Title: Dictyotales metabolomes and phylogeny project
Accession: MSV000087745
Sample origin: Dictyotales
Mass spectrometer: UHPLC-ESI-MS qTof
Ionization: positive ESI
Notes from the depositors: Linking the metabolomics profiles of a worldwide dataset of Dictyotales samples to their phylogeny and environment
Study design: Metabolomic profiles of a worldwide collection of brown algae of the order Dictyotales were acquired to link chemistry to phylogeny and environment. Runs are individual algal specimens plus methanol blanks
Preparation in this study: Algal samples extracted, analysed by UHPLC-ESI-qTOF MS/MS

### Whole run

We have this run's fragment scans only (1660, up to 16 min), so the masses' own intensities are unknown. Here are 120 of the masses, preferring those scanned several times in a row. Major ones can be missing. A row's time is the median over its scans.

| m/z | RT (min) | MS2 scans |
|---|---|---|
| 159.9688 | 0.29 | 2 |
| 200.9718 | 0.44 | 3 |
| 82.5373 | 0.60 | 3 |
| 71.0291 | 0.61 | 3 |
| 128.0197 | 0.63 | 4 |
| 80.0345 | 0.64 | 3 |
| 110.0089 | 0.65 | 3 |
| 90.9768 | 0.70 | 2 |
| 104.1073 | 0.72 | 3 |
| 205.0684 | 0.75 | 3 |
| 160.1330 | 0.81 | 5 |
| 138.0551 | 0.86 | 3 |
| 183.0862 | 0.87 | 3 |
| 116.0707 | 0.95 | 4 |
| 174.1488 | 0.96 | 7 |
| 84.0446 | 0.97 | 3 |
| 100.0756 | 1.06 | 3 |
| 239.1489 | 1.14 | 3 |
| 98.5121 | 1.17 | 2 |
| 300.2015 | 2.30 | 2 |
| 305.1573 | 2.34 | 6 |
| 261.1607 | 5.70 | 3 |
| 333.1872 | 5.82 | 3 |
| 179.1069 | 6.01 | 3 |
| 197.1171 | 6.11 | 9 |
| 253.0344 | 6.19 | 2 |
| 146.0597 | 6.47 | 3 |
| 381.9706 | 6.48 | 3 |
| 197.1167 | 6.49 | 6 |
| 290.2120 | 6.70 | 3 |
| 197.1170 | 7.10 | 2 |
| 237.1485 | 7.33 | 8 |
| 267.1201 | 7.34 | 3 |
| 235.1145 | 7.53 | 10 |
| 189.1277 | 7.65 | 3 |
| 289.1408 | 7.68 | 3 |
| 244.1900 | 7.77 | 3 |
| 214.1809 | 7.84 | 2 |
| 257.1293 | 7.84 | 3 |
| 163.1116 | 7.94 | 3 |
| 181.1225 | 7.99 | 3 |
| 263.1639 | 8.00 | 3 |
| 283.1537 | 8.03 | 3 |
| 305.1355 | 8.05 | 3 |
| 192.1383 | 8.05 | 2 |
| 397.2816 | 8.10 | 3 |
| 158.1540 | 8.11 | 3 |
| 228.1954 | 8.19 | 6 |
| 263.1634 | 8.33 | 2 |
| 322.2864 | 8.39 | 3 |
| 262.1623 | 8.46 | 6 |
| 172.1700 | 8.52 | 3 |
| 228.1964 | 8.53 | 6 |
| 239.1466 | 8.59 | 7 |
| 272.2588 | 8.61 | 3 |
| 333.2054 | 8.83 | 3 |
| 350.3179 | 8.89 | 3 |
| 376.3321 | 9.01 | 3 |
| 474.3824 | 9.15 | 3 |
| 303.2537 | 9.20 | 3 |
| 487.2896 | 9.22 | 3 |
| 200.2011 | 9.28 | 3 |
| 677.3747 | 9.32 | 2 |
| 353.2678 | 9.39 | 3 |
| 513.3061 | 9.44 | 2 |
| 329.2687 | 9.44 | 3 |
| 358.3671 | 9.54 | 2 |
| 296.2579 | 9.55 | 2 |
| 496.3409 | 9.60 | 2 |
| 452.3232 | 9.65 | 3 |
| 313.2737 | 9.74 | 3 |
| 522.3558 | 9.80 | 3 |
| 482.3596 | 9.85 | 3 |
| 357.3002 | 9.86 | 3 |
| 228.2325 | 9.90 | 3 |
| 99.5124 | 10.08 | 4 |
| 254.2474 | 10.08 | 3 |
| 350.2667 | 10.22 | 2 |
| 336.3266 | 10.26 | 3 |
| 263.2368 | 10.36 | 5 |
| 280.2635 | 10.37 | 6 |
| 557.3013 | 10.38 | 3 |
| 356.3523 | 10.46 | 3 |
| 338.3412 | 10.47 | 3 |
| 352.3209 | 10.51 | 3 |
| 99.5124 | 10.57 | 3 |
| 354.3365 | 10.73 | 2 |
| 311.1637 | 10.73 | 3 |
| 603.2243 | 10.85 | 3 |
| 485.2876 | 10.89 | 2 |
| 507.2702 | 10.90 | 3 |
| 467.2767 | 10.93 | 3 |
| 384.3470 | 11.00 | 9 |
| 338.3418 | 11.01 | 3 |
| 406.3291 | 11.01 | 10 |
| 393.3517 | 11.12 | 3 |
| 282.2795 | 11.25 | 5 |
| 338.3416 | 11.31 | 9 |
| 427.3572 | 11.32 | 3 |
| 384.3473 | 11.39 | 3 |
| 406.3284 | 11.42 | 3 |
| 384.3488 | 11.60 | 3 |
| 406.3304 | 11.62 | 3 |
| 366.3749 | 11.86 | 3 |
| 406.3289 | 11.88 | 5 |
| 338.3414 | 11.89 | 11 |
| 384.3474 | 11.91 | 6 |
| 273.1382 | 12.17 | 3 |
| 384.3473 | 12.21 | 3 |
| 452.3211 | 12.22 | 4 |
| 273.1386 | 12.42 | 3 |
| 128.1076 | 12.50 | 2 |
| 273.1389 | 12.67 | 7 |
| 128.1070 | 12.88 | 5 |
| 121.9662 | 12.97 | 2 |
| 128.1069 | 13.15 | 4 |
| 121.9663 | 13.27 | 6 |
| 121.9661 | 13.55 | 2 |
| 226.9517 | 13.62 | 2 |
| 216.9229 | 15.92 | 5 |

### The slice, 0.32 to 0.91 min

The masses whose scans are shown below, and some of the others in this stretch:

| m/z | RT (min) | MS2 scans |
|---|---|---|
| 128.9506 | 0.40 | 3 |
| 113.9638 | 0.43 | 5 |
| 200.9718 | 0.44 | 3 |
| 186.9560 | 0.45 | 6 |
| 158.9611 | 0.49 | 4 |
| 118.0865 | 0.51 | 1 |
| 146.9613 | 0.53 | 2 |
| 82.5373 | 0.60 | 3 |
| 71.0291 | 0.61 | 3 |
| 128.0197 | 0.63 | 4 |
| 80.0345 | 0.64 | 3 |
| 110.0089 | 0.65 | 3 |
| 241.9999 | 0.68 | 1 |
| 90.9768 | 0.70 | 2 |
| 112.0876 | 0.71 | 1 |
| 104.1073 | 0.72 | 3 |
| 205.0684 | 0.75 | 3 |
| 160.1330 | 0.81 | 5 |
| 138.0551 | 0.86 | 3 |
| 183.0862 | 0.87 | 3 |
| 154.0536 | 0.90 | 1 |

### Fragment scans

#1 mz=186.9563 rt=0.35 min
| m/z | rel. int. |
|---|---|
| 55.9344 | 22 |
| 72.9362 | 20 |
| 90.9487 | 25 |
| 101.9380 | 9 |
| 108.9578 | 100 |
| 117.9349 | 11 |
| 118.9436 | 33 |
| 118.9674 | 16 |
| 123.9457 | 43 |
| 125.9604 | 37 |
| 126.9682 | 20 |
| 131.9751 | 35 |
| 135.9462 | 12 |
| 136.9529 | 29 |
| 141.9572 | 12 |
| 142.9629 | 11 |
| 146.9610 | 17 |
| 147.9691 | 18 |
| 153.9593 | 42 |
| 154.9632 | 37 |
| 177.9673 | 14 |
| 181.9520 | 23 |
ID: Reads as inorganic or metal-containing ion. (p = 0.80)

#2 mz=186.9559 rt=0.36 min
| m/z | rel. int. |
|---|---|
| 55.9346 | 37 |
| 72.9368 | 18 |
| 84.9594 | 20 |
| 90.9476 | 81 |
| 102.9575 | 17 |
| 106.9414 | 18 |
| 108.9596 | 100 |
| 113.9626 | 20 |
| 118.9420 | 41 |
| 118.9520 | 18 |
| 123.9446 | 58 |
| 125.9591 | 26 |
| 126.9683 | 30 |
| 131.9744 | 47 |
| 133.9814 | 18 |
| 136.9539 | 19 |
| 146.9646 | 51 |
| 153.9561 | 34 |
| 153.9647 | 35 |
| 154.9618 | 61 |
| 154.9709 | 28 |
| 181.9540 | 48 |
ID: Reads as inorganic or metal-containing ion. (p = 0.80)

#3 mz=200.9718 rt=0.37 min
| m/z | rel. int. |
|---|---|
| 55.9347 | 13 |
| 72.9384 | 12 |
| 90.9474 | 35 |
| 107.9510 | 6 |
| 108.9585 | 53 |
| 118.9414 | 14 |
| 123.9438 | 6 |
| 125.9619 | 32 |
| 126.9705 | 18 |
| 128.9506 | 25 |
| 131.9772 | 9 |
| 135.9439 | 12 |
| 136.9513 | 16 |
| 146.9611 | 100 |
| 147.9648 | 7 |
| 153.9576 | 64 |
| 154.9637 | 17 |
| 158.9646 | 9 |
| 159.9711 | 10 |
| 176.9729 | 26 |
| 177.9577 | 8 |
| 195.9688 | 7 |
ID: Reads as inorganic or metal-containing ion. (p = 0.80)

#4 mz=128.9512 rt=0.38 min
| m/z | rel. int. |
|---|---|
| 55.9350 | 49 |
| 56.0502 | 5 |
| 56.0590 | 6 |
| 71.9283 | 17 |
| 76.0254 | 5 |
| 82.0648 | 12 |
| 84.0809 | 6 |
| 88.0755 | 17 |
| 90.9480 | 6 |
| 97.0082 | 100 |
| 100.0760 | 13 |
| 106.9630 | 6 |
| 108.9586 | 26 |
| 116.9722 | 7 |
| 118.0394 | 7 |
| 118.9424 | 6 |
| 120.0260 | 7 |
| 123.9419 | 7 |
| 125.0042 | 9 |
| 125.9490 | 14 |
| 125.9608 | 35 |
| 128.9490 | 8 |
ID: Formula: undetermined. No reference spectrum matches.

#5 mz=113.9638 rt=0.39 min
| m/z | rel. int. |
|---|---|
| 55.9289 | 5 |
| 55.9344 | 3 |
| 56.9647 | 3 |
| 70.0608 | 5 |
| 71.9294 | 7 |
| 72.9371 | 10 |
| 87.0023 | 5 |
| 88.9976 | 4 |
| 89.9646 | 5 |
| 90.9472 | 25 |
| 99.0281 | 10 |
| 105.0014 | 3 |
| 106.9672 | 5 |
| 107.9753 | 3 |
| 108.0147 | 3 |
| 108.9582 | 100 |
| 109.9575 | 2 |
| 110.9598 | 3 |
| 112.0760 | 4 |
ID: Reads as inorganic or metal-containing ion. (p = 0.80)

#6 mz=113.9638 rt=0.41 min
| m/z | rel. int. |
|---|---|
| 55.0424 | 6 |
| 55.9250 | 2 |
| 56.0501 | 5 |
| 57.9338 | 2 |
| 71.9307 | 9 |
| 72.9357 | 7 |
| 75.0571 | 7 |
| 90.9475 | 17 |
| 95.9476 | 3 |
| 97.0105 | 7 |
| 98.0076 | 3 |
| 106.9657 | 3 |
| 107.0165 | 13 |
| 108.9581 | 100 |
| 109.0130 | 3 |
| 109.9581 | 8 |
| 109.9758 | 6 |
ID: Reads as inorganic or metal-containing ion. (p = 0.80)

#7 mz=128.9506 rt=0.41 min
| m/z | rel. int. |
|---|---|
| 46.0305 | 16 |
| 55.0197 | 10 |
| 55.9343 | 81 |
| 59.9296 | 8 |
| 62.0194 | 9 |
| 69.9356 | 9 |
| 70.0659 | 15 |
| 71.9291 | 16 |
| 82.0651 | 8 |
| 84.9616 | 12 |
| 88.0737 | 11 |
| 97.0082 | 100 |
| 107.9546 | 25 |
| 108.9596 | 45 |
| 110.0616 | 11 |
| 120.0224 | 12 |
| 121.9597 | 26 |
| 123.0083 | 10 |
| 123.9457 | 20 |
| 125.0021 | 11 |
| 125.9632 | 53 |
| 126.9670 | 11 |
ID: Mass differences fit CO2 to 84.9616. Formula: undetermined. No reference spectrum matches.

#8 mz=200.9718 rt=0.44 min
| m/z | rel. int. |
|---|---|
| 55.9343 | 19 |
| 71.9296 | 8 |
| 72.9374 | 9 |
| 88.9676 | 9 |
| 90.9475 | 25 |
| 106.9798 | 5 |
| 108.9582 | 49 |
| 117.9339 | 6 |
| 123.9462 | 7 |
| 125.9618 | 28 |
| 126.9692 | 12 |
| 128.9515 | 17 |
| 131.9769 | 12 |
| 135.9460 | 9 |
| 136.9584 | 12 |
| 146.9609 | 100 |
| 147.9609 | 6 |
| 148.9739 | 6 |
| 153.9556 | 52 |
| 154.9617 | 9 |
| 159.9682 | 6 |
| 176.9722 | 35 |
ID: Reads as inorganic or metal-containing ion. (p = 0.80)

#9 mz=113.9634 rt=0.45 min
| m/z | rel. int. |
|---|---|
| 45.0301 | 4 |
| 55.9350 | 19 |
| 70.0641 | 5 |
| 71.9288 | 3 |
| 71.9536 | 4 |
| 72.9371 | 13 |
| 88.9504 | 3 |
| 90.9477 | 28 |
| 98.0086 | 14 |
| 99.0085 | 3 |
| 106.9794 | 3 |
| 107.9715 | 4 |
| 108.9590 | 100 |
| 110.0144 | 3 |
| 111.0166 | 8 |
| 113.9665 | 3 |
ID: Reads as inorganic or metal-containing ion. (p = 0.80)

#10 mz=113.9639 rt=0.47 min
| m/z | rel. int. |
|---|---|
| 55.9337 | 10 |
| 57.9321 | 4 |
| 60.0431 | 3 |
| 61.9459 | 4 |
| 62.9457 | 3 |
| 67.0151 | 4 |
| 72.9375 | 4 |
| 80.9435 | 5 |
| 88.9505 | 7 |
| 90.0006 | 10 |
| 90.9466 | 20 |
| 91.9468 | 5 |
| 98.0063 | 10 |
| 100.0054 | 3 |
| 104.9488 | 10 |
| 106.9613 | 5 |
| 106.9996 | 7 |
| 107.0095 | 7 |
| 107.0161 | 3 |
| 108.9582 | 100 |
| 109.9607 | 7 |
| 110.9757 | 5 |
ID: Reads as inorganic or metal-containing ion. (p = 0.80)

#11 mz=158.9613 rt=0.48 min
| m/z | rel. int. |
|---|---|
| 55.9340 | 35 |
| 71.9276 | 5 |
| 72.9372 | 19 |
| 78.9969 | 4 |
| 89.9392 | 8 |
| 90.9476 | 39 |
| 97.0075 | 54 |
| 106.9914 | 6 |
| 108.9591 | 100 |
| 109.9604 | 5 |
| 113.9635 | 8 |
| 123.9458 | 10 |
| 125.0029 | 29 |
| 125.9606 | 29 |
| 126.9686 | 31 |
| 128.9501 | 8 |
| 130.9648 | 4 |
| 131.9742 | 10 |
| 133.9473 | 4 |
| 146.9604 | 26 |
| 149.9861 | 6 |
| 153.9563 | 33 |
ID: Reads as salt cluster ion. (p = 0.80)

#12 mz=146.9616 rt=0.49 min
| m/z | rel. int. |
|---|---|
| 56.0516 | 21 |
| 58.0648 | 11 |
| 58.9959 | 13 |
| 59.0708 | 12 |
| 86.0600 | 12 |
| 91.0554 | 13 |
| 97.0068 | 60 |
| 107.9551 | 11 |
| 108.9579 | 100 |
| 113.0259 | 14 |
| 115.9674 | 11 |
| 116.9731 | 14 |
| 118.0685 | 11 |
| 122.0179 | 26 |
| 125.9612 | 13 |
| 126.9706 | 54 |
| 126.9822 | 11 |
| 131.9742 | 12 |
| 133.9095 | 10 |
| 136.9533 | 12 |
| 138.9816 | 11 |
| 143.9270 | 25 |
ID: Formula: undetermined. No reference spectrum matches.

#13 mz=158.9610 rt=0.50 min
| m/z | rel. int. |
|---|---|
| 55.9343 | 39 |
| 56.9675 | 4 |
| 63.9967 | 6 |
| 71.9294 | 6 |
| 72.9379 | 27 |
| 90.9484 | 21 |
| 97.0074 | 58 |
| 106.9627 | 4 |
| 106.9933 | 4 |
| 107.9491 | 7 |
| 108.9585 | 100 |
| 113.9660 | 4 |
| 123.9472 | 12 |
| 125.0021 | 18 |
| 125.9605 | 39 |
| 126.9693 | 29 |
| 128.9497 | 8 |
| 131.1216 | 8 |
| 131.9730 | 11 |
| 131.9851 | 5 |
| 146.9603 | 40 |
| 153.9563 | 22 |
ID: Reads as inorganic or metal-containing ion. (p = 0.80)

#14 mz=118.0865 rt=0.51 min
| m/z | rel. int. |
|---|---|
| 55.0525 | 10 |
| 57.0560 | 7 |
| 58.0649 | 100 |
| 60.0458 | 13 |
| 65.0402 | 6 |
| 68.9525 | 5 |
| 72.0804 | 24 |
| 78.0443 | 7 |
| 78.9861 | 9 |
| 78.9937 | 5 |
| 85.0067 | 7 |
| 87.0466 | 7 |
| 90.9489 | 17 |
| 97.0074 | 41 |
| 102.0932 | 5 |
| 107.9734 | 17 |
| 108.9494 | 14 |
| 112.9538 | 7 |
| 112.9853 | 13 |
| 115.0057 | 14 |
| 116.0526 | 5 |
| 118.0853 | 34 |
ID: The ion is C5H12NO2+.

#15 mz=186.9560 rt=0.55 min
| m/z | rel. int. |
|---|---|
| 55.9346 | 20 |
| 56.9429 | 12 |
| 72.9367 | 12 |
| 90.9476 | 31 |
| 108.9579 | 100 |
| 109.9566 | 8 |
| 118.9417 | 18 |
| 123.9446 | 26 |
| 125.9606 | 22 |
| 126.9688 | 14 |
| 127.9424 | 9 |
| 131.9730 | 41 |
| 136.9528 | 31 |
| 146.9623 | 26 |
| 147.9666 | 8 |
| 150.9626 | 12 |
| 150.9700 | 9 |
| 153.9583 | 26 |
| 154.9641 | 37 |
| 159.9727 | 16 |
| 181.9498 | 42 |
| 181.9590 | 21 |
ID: Reads as inorganic or metal-containing ion. (p = 0.80)

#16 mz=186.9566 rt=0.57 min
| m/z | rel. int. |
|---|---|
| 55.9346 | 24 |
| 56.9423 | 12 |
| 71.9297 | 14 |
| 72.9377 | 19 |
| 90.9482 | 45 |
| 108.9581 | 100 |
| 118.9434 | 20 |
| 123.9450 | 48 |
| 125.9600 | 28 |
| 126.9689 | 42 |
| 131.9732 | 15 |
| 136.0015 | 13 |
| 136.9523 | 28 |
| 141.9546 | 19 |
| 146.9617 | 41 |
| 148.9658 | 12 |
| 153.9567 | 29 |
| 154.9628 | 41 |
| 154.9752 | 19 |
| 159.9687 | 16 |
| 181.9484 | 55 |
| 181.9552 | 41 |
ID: Reads as inorganic or metal-containing ion. (p = 0.80)

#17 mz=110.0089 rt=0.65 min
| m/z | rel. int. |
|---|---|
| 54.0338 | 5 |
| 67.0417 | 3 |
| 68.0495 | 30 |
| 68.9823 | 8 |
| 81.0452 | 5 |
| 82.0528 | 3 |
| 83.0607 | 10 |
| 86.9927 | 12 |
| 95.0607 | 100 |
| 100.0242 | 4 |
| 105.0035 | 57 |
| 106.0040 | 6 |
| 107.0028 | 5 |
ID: Likely magnesium adduct ion: MgC3H4NO2+. A better scan would help confirm this. (p = 0.94)

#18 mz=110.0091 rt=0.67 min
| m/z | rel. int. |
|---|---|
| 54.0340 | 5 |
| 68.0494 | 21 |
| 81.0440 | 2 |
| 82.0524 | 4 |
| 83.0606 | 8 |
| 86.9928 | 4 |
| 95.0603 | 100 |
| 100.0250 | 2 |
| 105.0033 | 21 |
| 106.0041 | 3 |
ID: Likely magnesium adduct ion: MgC3H4NO2+. A better scan would help confirm this. (p = 0.94)

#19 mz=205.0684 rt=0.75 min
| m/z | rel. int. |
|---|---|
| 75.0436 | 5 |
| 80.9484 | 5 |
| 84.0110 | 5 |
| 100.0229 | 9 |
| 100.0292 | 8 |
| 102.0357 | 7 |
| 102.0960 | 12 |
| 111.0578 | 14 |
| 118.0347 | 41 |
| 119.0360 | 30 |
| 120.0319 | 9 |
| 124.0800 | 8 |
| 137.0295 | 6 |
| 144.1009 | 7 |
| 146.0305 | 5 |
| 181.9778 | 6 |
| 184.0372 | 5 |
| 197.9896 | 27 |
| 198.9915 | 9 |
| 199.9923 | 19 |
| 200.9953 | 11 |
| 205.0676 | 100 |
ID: Fragments with one fitting formula: 75.0436 C3H7O2+. Formula: undetermined. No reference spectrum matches.

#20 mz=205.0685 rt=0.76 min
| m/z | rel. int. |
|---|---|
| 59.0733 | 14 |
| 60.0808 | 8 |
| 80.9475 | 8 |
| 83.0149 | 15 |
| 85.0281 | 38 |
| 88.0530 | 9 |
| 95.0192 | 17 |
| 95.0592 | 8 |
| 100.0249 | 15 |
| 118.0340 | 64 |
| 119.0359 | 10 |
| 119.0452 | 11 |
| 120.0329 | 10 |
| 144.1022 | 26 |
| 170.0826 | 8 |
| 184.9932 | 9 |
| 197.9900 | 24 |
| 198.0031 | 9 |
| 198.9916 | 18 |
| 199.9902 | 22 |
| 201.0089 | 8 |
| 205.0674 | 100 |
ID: Best ion formula, uncertain: C6H14NaO6+. A better scan would help confirm this. Much of the strong signal is not assigned to this ion.

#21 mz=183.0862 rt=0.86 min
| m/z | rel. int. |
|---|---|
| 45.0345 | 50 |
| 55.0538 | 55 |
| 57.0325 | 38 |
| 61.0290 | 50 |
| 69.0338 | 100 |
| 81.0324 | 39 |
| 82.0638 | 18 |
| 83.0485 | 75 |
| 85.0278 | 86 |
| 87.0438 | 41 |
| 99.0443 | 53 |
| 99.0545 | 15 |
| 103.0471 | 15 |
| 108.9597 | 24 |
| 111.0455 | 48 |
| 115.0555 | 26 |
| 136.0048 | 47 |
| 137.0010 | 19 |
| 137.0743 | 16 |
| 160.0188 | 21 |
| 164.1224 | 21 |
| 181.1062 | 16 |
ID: The ion is C6H15O6+. A better scan would help confirm this.

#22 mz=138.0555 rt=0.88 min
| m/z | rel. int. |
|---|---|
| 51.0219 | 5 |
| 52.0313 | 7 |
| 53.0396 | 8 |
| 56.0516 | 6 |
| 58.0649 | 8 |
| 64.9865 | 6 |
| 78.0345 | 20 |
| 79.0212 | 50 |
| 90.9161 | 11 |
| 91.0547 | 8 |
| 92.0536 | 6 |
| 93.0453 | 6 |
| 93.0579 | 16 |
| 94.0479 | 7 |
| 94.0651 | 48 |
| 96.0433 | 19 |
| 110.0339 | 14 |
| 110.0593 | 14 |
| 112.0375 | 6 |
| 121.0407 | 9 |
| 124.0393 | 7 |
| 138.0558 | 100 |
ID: Best ion formula, uncertain: C7H8NO2+.

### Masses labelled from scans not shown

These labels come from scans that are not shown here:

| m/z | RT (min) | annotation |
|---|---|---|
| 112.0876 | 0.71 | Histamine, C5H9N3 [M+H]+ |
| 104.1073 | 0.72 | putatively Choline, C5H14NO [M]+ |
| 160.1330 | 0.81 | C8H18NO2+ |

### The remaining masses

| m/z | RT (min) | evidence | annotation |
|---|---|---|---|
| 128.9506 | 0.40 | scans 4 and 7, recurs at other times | no label (perhaps background, or a peak's tail) |
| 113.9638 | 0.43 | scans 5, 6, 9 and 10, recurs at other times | probably an inorganic or metal-containing ion (perhaps background, or a peak's tail) |
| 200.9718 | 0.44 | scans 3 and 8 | probably an inorganic or metal-containing ion |
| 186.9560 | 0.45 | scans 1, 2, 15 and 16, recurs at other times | probably an inorganic or metal-containing ion (perhaps background, or a peak's tail) |
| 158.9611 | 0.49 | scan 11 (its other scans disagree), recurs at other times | probably a salt cluster ion (perhaps background, or a peak's tail) |
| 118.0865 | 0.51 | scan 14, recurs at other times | probably C5H12NO2+ (perhaps background, or a peak's tail) |
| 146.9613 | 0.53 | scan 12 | no label |
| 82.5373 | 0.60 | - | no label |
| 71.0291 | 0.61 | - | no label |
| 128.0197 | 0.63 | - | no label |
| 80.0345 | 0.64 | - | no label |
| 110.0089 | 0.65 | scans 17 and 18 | probably a magnesium adduct ion |
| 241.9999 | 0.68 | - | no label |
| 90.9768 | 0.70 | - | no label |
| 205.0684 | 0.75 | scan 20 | tentatively C6H14NaO6+ (the spectrum may be mixed) |
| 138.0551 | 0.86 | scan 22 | tentatively C7H8NO2+ |
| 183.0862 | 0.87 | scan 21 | probably C6H15O6+ |
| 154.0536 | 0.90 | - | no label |